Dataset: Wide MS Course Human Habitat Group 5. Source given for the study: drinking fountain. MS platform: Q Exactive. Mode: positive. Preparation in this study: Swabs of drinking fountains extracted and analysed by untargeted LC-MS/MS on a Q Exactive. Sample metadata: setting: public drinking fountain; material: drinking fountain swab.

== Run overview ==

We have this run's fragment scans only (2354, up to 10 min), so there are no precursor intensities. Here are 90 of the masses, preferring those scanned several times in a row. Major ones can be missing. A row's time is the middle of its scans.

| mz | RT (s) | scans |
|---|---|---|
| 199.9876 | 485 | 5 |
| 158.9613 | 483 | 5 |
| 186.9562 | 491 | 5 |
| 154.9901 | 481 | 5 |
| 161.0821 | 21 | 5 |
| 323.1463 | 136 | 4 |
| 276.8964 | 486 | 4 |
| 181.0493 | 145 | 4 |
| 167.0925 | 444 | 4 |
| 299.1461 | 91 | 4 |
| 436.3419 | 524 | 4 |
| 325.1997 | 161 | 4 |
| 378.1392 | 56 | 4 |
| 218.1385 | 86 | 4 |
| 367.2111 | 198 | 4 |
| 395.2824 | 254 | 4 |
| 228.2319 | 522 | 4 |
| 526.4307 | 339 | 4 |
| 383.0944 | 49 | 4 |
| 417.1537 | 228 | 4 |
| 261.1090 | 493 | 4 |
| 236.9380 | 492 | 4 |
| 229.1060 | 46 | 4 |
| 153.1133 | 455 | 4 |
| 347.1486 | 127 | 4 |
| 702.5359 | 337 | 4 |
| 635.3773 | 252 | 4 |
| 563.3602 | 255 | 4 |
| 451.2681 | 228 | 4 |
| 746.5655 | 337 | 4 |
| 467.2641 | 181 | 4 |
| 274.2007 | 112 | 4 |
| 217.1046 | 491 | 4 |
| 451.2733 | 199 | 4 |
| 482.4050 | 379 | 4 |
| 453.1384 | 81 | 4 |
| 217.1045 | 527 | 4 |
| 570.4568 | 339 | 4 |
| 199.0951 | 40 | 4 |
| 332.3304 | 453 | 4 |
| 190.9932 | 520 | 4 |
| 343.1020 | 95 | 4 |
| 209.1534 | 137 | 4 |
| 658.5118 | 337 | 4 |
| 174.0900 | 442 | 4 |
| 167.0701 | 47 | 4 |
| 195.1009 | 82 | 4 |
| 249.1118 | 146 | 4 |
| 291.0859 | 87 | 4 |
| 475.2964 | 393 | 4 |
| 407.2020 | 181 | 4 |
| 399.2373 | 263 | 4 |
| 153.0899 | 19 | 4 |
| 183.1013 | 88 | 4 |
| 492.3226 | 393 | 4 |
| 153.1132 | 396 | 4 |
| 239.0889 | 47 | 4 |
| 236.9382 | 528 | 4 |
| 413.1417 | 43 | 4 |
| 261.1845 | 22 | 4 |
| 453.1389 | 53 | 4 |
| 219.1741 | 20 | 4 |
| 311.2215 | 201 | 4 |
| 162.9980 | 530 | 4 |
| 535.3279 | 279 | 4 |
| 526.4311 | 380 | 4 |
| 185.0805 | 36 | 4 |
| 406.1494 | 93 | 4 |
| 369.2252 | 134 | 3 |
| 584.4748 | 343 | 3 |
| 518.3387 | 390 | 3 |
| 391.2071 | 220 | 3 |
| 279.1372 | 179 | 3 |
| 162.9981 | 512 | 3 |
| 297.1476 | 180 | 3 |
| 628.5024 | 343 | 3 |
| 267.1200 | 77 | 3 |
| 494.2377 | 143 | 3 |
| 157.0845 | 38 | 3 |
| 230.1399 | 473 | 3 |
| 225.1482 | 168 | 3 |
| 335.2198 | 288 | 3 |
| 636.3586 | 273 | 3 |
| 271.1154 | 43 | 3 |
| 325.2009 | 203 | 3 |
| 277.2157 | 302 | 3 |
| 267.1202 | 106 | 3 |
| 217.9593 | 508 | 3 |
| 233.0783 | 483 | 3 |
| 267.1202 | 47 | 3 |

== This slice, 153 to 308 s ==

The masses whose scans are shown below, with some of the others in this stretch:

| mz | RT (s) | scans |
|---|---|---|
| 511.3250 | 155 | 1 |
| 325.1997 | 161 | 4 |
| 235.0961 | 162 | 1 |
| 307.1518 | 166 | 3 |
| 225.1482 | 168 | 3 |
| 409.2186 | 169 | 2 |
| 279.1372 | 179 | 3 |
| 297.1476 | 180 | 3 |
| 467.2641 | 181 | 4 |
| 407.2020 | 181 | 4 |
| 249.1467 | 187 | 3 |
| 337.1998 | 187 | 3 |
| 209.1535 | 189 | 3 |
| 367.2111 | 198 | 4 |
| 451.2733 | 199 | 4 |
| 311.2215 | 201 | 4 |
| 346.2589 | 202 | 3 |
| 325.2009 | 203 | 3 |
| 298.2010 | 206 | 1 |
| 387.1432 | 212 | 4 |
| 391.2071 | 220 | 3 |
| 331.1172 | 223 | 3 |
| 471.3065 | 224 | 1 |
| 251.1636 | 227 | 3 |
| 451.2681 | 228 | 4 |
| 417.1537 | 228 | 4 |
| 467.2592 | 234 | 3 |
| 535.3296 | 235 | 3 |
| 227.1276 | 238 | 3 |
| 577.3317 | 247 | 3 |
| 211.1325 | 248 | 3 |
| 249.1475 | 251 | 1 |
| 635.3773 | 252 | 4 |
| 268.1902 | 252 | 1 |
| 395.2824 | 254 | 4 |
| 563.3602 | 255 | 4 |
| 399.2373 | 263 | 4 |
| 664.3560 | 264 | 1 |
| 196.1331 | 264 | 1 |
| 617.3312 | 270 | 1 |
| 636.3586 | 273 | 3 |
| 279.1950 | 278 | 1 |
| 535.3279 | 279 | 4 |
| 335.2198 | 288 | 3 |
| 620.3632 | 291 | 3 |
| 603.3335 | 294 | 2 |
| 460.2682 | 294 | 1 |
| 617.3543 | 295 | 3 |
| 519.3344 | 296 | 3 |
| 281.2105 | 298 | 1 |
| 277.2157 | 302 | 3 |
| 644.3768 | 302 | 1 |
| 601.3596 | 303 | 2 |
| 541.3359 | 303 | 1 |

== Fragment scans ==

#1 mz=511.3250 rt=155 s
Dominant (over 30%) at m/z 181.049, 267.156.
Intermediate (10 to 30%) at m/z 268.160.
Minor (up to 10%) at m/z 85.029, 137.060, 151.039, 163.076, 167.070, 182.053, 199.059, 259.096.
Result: The ion is C26H48NaO8+.
Peak assignments: 181.049 C9H9O4+ | 267.156 C13H24NaO4+

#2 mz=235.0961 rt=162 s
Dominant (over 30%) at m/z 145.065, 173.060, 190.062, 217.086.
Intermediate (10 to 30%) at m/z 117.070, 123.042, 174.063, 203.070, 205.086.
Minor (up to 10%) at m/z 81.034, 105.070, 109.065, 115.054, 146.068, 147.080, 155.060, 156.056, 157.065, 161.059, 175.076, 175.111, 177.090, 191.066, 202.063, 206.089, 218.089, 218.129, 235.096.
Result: The ion is C13H15O4+.
Peak assignments: 109.065 C7H9O+ (C6H6O3 lost) | 115.054 C9H7+ (C4H8O4 lost) | 117.070 C9H9+ (C4H6O4 lost) | 145.065 C10H9O+ (C3H6O3 lost) | 147.080 C10H11O+ (C3H4O3 lost) | 173.060 C11H9O2+ (C2H6O2 lost) | 175.076 C11H11O2+ (C2H4O2 lost) | 177.090 C11H13O2+ (C2H2O2 lost) | 190.062 C11H10O3+• | 203.070 C12H11O3+ (CH4O lost) | 205.086 C12H13O3+ (CH2O lost) | 217.086 C13H13O3+ (H2O lost) | 235.096 C13H15O4+ precursor

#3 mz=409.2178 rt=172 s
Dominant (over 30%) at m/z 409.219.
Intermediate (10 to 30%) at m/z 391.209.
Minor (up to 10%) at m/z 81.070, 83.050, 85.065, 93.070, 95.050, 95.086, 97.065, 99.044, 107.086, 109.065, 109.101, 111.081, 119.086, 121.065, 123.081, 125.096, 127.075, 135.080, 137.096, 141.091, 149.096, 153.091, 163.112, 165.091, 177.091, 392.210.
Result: The ion is C20H34NaO7+.
Peak assignments: 81.070 C6H9+ | 83.050 C5H7O+ | 85.065 C5H9O+ | 93.070 C7H9+ | 95.050 C6H7O+ | 95.086 C7H11+ | 97.065 C6H9O+ | 99.044 C5H7O2+ | 107.086 C8H11+ | 109.065 C7H9O+ | 109.101 C8H13+ | 111.081 C7H11O+ | 119.086 C9H11+ | 121.065 C8H9O+ | 127.075 C7H11O2+ | 137.096 C9H13O+ | 141.091 C8H13O2+ | 163.112 C11H15O+ | 165.091 C10H13O2+ | 177.091 C11H13O2+ | 391.209 C20H32NaO6+ (H2O lost) | 409.219 C20H34NaO7+ precursor

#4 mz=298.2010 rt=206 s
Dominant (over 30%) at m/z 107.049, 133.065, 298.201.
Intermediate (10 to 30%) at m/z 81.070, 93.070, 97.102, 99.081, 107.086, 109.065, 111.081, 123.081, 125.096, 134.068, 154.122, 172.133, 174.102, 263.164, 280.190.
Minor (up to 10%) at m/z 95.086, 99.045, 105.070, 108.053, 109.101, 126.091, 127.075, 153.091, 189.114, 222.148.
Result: The ion is C16H28NO4+.
Peak assignments: 81.070 C6H9+ | 93.070 C7H9+ | 95.086 C7H11+ | 97.102 C7H13+ | 99.045 C5H7O2+ (C11H21NO2 lost) | 99.081 C6H11O+ (C10H17NO3 lost) | 105.070 C8H9+ (C8H19NO4 lost) | 107.049 C7H7O+ (C9H21NO3 lost) | 107.086 C8H11+ (C8H17NO4 lost) | 109.065 C7H9O+ (C9H19NO3 lost) | 109.101 C8H13+ (C8H15NO4 lost) | 111.081 C7H11O+ (C9H17NO3 lost) | 127.075 C7H11O2+ (C9H17NO2 lost) | 133.065 C9H9O+ | 154.122 C9H16NO+ (C7H12O3 lost) | 172.133 C9H18NO2+ (C7H10O2 lost) | 222.148 C13H20NO2+ (C3H8O2 lost) | 263.164 C16H23O3+ (H2O + NH3 lost) | 280.190 C16H26NO3+ (H2O lost) | 298.201 C16H28NO4+ precursor

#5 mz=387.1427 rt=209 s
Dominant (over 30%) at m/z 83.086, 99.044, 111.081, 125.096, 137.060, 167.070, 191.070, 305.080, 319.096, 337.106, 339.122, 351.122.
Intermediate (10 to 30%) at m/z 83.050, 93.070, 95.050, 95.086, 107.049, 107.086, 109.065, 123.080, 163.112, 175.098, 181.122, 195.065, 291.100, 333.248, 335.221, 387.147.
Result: The ion is C21H23O7+.
Peak assignments: 83.050 C5H7O+ | 83.086 C6H11+ | 93.070 C7H9+ | 95.050 C6H7O+ | 95.086 C7H11+ | 99.044 C5H7O2+ | 107.049 C7H7O+ | 107.086 C8H11+ | 109.065 C7H9O+ | 111.081 C7H11O+ | 137.060 C8H9O2+ | 163.112 C11H15O+ | 167.070 C9H11O3+ | 181.122 C11H17O2+ | 191.070 C11H11O3+ (C10H12O4 lost) | 195.065 C10H11O4+ (C11H12O3 lost) | 305.080 C19H13O4+ | 319.096 C20H15O4+ | 337.106 C20H17O5+ | 339.122 C20H19O5+ (CH4O2 lost) | 351.122 C21H19O5+ (2 H2O lost) | 387.147 C21H23O7+ precursor

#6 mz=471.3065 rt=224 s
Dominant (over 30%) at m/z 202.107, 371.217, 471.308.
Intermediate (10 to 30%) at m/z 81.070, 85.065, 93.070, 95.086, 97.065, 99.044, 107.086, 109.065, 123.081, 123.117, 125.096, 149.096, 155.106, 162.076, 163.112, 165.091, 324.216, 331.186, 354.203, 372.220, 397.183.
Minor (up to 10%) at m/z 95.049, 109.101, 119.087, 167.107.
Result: Small ions: 163.112 C11H15O+, 155.106 C9H15O2+, 123.117 C9H15+, 109.101 C8H13+, 109.065 C7H9O+, 107.086 C8H11+, 99.044 C5H7O2+, 97.065 C6H9O+, 95.086 C7H11+, 95.049 C6H7O+, 93.070 C7H9+, 85.065 C5H9O+, 81.070 C6H9+. Candidate ion formulas, none certain: C24H43N2O7+ 0.32. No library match.

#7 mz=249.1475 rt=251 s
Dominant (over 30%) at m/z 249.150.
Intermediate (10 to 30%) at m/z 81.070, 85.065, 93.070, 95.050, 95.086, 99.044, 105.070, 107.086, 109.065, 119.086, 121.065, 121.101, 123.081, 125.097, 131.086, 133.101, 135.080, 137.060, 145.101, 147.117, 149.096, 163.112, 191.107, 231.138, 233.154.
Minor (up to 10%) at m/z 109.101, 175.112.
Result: The ion is C15H21O3+.
Peak assignments: 81.070 C6H9+ (C9H12O3 lost) | 85.065 C5H9O+ (C10H12O2 lost) | 93.070 C7H9+ (C8H12O3 lost) | 95.050 C6H7O+ (C9H14O2 lost) | 95.086 C7H11+ (C8H10O3 lost) | 99.044 C5H7O2+ (C10H14O lost) | 105.070 C8H9+ (C7H12O3 lost) | 107.086 C8H11+ (C7H10O3 lost) | 109.065 C7H9O+ (C8H12O2 lost) | 109.101 C8H13+ (C7H8O3 lost) | 119.086 C9H11+ (C6H10O3 lost) | 121.065 C8H9O+ (C7H12O2 lost) | 131.086 C10H11+ (C5H10O3 lost) | 137.060 C8H9O2+ (C7H12O lost) | 145.101 C11H13+ (C4H8O3 lost) | 147.117 C11H15+ (C4H6O3 lost) | 163.112 C11H15O+ (C4H6O2 lost) | 175.112 C12H15O+ (C3H6O2 lost) | 191.107 C12H15O2+ (C3H6O lost) | 231.138 C15H19O2+ (H2O lost) | 249.150 C15H21O3+ precursor

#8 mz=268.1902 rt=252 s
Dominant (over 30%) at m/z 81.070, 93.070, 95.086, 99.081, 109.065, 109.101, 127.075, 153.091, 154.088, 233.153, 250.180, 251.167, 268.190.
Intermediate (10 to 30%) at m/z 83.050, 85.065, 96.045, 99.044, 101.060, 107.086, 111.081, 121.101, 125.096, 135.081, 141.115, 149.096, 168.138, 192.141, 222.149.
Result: The ion is C15H26NO3+.
Peak assignments: 81.070 C6H9+ (C9H17NO3 lost) | 83.050 C5H7O+ (C10H19NO2 lost) | 85.065 C5H9O+ (C10H17NO2 lost) | 93.070 C7H9+ (C8H17NO3 lost) | 95.086 C7H11+ (C8H15NO3 lost) | 96.045 C5H6NO+ (C10H20O2 lost) | 99.044 C5H7O2+ (C10H19NO lost) | 99.081 C6H11O+ (C9H15NO2 lost) | 101.060 C5H9O2+ (C10H17NO lost) | 107.086 C8H11+ (C7H15NO3 lost) | 109.065 C7H9O+ (C8H17NO2 lost) | 109.101 C8H13+ (C7H13NO3 lost) | 111.081 C7H11O+ (C8H15NO2 lost) | 127.075 C7H11O2+ (C8H15NO lost) | 168.138 C10H18NO+ (C5H8O2 lost) | 222.149 C13H20NO2+ (C2H6O lost) | 233.153 C15H21O2+ (H2O + NH3 lost) | 250.180 C15H24NO2+ (H2O lost) | 268.190 C15H26NO3+ precursor

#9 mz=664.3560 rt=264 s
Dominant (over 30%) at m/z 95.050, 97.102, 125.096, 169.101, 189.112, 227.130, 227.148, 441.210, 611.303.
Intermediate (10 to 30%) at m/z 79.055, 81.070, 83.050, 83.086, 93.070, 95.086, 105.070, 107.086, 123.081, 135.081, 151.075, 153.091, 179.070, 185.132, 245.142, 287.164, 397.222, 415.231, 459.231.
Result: Best ion formula, uncertain: C31H54NO14+.
Peak assignments: 79.055 C6H7+ | 81.070 C6H9+ | 83.050 C5H7O+ | 83.086 C6H11+ | 93.070 C7H9+ | 95.050 C6H7O+ | 95.086 C7H11+ | 97.102 C7H13+ | 105.070 C8H9+ | 107.086 C8H11+ | 151.075 C9H11O2+ | 169.101 C13H13+ | 179.070 C10H11O3+ | 185.132 C14H17+ | 189.112 C9H17O4+ | 227.130 C15H17NO+• | 245.142 C15H19NO2+• | 287.164 C18H23O3+ | 397.222 C21H33O7+ | 415.231 C21H35O8+

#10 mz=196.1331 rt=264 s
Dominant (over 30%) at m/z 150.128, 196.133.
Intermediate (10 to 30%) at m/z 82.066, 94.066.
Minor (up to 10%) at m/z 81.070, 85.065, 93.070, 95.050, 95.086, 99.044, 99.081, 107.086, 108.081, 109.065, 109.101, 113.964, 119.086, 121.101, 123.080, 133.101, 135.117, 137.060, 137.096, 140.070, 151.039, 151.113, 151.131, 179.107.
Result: The ion is C11H18NO2+.
Peak assignments: 81.070 C6H9+ (C5H9NO2 lost) | 82.066 C5H8N+ (C6H10O2 lost) | 94.066 C6H8N+ (C5H10O2 lost) | 95.086 C7H11+ (C4H7NO2 lost) | 108.081 C7H10N+ (C4H8O2 lost) | 109.101 C8H13+ (C3H5NO2 lost) | 140.070 C7H10NO2+ (C4H8 lost) | 150.128 C10H16N+ (CH2O2 lost) | 196.133 C11H18NO2+ precursor

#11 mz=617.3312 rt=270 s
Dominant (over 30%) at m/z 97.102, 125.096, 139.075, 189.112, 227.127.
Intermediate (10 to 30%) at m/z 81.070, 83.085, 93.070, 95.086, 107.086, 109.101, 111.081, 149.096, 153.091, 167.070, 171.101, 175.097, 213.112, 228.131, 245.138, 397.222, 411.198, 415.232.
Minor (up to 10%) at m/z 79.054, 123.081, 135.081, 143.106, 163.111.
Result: Candidate ion formulas, none certain: C34H49O10+ 0.76. If right, neutral C34H48O10, [M+H]+. Assuming C34H49O10+: peaks explained: 415.232 C21H35O8+, 397.222 C21H33O7+, 245.138 C12H21O5+, 227.127 C12H19O4+, 213.112 C11H17O4+, 189.112 C9H17O4+, 175.097 C8H15O4+, 171.101 C9H15O3+, 167.070 C9H11O3+, 163.111 C11H15O+, 143.106 C8H15O2+, 139.075 C8H11O2+, 111.081 C7H11O+, 109.101 C8H13+, 107.086 C8H11+, 97.102 C7H13+, 95.086 C7H11+, 93.070 C7H9+, 83.085 C6H11+, 81.070 C6H9+, 79.054 C6H7+. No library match.

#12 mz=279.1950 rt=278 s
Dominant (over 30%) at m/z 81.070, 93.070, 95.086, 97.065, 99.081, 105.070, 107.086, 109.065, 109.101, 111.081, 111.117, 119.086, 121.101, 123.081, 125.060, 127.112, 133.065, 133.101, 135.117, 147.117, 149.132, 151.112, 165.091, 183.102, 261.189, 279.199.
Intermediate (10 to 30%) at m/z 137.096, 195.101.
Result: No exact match. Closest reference: b-Caryophyllene oxide, C=C1CCC2OC2(C)CCC2C1CC2(C)C ([M+H]+ 221.1900), shifted by +58.0055 (+C2H2O2). Likely C17H26O3, observed as [M+H]+. The scaffold is a hypothesis.
Peak assignments: 81.070 C6H9+ (C11H18O3 lost) | 93.070 C7H9+ (C10H18O3 lost) | 95.086 C7H11+ (C10H16O3 lost) | 97.065 C6H9O+ (C11H18O2 lost) | 105.070 C8H9+ (C9H18O3 lost) | 107.086 C8H11+ (C9H16O3 lost) | 109.065 C7H9O+ (C10H18O2 lost) | 109.101 C8H13+ (C9H14O3 lost) | 111.081 C7H11O+ (C10H16O2 lost) | 111.117 C8H15+ (C9H12O3 lost) | 119.086 C9H11+ (C8H16O3 lost) | 125.060 C7H9O2+ (C10H18O lost) | 135.117 C10H15+ (C7H12O3 lost) | 137.096 C9H13O+ (C8H14O2 lost) | 147.117 C11H15+ (C6H12O3 lost) | 149.132 C11H17+ (C6H10O3 lost) | 151.112 C10H15O+ (C7H12O2 lost) | 165.091 C10H13O2+ (C7H14O lost) | 183.102 C10H15O3+ (C7H12 lost) | 195.101 C11H15O3+ (C6H12 lost)

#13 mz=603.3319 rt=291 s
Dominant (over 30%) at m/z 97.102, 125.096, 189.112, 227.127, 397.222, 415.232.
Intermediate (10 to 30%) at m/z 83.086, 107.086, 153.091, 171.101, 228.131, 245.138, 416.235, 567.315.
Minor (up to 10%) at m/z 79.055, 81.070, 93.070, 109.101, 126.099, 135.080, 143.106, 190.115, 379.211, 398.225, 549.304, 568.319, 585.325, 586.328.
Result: Small ions: 171.101 C9H15O3+, 107.086 C8H11+, 97.102 C7H13+, 83.086 C6H11+, 81.070 C6H9+, 79.055 C6H7+. No formula scored well. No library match.

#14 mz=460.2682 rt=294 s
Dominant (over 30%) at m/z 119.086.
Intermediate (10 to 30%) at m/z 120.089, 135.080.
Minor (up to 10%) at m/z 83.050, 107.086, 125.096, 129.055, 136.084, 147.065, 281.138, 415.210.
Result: Formula C26H34O6 ([M+NH4]+), rings plus double bonds: 10. No structure assigned.
Peak assignments: 107.086 C8H11+ | 119.086 C9H11+ | 415.210 C24H31O6+ (C2H7N lost)

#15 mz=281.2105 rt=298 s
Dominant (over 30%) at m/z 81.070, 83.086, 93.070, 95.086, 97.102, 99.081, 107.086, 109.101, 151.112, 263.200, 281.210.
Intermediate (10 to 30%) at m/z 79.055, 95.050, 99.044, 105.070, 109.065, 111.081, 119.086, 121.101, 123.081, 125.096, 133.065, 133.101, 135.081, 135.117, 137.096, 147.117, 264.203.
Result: C17H29O3+; most likely C17H28O3 as [M+H]+. No structure assigned.
Peak assignments: 79.055 C6H7+ | 81.070 C6H9+ | 83.086 C6H11+ (C11H18O3 lost) | 93.070 C7H9+ (C10H20O3 lost) | 95.050 C6H7O+ (C11H22O2 lost) | 95.086 C7H11+ (C10H18O3 lost) | 97.102 C7H13+ (C10H16O3 lost) | 99.044 C5H7O2+ (C12H22O lost) | 99.081 C6H11O+ (C11H18O2 lost) | 105.070 C8H9+ (C9H20O3 lost) | 107.086 C8H11+ (C9H18O3 lost) | 109.065 C7H9O+ (C10H20O2 lost) | 109.101 C8H13+ (C9H16O3 lost) | 111.081 C7H11O+ (C10H18O2 lost) | 119.086 C9H11+ (C8H18O3 lost) | 133.065 C9H9O+ | 135.117 C10H15+ (C7H14O3 lost) | 137.096 C9H13O+ (C8H16O2 lost) | 147.117 C11H15+ (C6H14O3 lost) | 151.112 C10H15O+ (C7H14O2 lost) | 263.200 C17H27O2+ (H2O lost) | 281.210 C17H29O3+ precursor

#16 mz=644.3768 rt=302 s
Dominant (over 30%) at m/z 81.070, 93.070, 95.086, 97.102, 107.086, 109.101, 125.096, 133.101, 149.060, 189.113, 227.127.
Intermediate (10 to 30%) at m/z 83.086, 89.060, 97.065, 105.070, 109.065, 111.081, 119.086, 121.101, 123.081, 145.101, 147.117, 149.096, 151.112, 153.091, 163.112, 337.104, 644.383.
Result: Best ion formula, uncertain: C29H59NO12P+. The call may need more than this one scan.
Structure candidates for C29H58NO12P [M+H]+, most likely first: CCCCCCCCCCCCCCCCCC(=O)OCC(O)COP(=O)(O)OCCNCC1(O)OCC(O)C(O)C1O: 0.17 | CCCCCCCCCCCCCCCCCC(=O)OC(CO)COP(=O)(O)OCCNCC1(O)OCC(O)C(O)C1O: 0.09 | other: 0.74
Peak assignments: 81.070 C6H9+ | 83.086 C6H11+ | 89.060 C4H9O2+ | 93.070 C7H9+ | 95.086 C7H11+ | 97.065 C6H9O+ | 97.102 C7H13+ | 105.070 C8H9+ | 107.086 C8H11+ | 109.065 C7H9O+ | 109.101 C8H13+ | 111.081 C7H11O+ | 119.086 C9H11+ | 145.101 C11H13+ | 147.117 C11H15+ | 149.060 C9H9O2+ | 151.112 C10H15O+ | 163.112 C11H15O+ | 227.127 C12H19O4+ | 337.104 C13H22O8P+ | 644.383 C29H59NO12P+ precursor

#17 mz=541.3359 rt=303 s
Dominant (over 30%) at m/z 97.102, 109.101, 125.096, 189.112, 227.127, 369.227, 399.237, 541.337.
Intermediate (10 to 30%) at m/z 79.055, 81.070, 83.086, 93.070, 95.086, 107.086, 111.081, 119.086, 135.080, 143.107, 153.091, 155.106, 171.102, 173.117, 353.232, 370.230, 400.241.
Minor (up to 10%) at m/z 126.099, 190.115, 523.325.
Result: Formula only (level 4): ion C29H49O9+; adduct uncertain.
Peak assignments: 79.055 C6H7+ | 81.070 C6H9+ | 83.086 C6H11+ | 93.070 C7H9+ | 95.086 C7H11+ | 97.102 C7H13+ | 107.086 C8H11+ | 109.101 C8H13+ | 111.081 C7H11O+ | 119.086 C9H11+ | 143.107 C8H15O2+ | 155.106 C9H15O2+ | 171.102 C9H15O3+ | 173.117 C9H17O3+ | 189.112 C9H17O4+ | 227.127 C12H19O4+ | 353.232 C20H33O5+ (C9H16O4 lost) | 369.227 C20H33O6+ (C9H16O3 lost) | 399.237 C21H35O7+ (C8H14O2 lost) | 523.325 C29H47O8+ (H2O lost) | 541.337 C29H49O9+ precursor

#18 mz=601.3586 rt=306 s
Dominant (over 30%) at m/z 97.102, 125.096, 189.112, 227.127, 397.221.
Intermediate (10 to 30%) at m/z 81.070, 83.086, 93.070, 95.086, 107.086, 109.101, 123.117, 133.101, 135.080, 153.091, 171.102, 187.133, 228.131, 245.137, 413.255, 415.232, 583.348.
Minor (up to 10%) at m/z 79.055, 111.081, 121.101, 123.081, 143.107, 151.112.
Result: The ion is C31H53O11+. This ion alone may not settle the call.
Peak assignments: 79.055 C6H7+ | 81.070 C6H9+ | 83.086 C6H11+ | 93.070 C7H9+ | 95.086 C7H11+ | 97.102 C7H13+ | 107.086 C8H11+ | 109.101 C8H13+ | 111.081 C7H11O+ | 123.117 C9H15+ | 143.107 C8H15O2+ | 151.112 C10H15O+ | 171.102 C9H15O3+ | 187.133 C10H19O3+ | 189.112 C9H17O4+ | 227.127 C12H19O4+ | 245.137 C12H21O5+ | 397.221 C21H33O7+ | 415.232 C21H35O8+ (C10H18O3 lost) | 583.348 C31H51O10+ (H2O lost)

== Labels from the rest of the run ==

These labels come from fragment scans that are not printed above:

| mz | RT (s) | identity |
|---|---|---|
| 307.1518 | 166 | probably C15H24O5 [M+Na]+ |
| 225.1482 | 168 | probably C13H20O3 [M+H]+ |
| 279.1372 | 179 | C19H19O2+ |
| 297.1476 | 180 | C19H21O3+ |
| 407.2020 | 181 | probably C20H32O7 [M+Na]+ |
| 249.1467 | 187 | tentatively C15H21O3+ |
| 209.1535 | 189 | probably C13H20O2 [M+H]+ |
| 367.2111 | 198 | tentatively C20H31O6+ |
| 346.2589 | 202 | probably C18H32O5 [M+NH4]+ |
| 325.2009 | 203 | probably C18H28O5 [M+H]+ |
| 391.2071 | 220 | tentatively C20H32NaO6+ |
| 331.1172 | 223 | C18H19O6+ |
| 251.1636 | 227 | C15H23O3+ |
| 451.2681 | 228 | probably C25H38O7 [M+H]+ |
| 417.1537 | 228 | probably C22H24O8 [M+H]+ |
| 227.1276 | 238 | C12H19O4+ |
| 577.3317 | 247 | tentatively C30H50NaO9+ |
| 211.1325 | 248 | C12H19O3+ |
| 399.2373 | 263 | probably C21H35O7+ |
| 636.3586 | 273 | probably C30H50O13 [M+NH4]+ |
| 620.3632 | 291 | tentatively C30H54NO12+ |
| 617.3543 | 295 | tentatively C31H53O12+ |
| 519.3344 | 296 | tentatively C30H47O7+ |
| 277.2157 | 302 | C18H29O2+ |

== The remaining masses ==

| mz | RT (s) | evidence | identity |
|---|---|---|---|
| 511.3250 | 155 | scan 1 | C26H48NaO8+ |
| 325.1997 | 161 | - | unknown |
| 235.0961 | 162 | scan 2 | C13H15O4+ |
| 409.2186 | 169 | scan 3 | C20H34NaO7+ |
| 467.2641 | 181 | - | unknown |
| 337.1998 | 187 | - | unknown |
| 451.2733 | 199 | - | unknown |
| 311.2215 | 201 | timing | probably [M+H-H2O]+ of the molecule that gives 346.2589 (C18H32O5) |
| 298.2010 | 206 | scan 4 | C16H28NO4+ |
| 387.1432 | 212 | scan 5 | C21H23O7+ |
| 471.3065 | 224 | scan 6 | unknown |
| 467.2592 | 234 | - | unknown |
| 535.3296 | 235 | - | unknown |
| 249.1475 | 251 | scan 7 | C15H21O3+ |
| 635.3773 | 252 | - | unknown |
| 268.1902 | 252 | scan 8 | C15H26NO3+ |
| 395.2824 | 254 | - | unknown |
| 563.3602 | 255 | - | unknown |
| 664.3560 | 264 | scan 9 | tentatively C31H54NO14+ |
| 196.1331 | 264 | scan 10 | C11H18NO2+ |
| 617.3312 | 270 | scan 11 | unknown |
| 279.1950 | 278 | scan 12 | probably C17H26O3 [M+H]+ |
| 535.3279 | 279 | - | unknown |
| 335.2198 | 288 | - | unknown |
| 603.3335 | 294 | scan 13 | unknown |
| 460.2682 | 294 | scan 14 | probably C26H34O6 [M+NH4]+ |
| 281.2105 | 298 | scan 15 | probably C17H28O3 [M+H]+ |
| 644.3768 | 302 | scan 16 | tentatively C29H59NO12P+ |
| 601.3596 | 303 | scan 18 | probably C31H53O11+ |
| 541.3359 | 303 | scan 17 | C29H49O9+ |

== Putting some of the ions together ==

- At 202 s, 2 masses probably come from one molecule, C18H32O5: 346.2589 [M+NH4]+ and 311.2215 [M+H-H2O]+.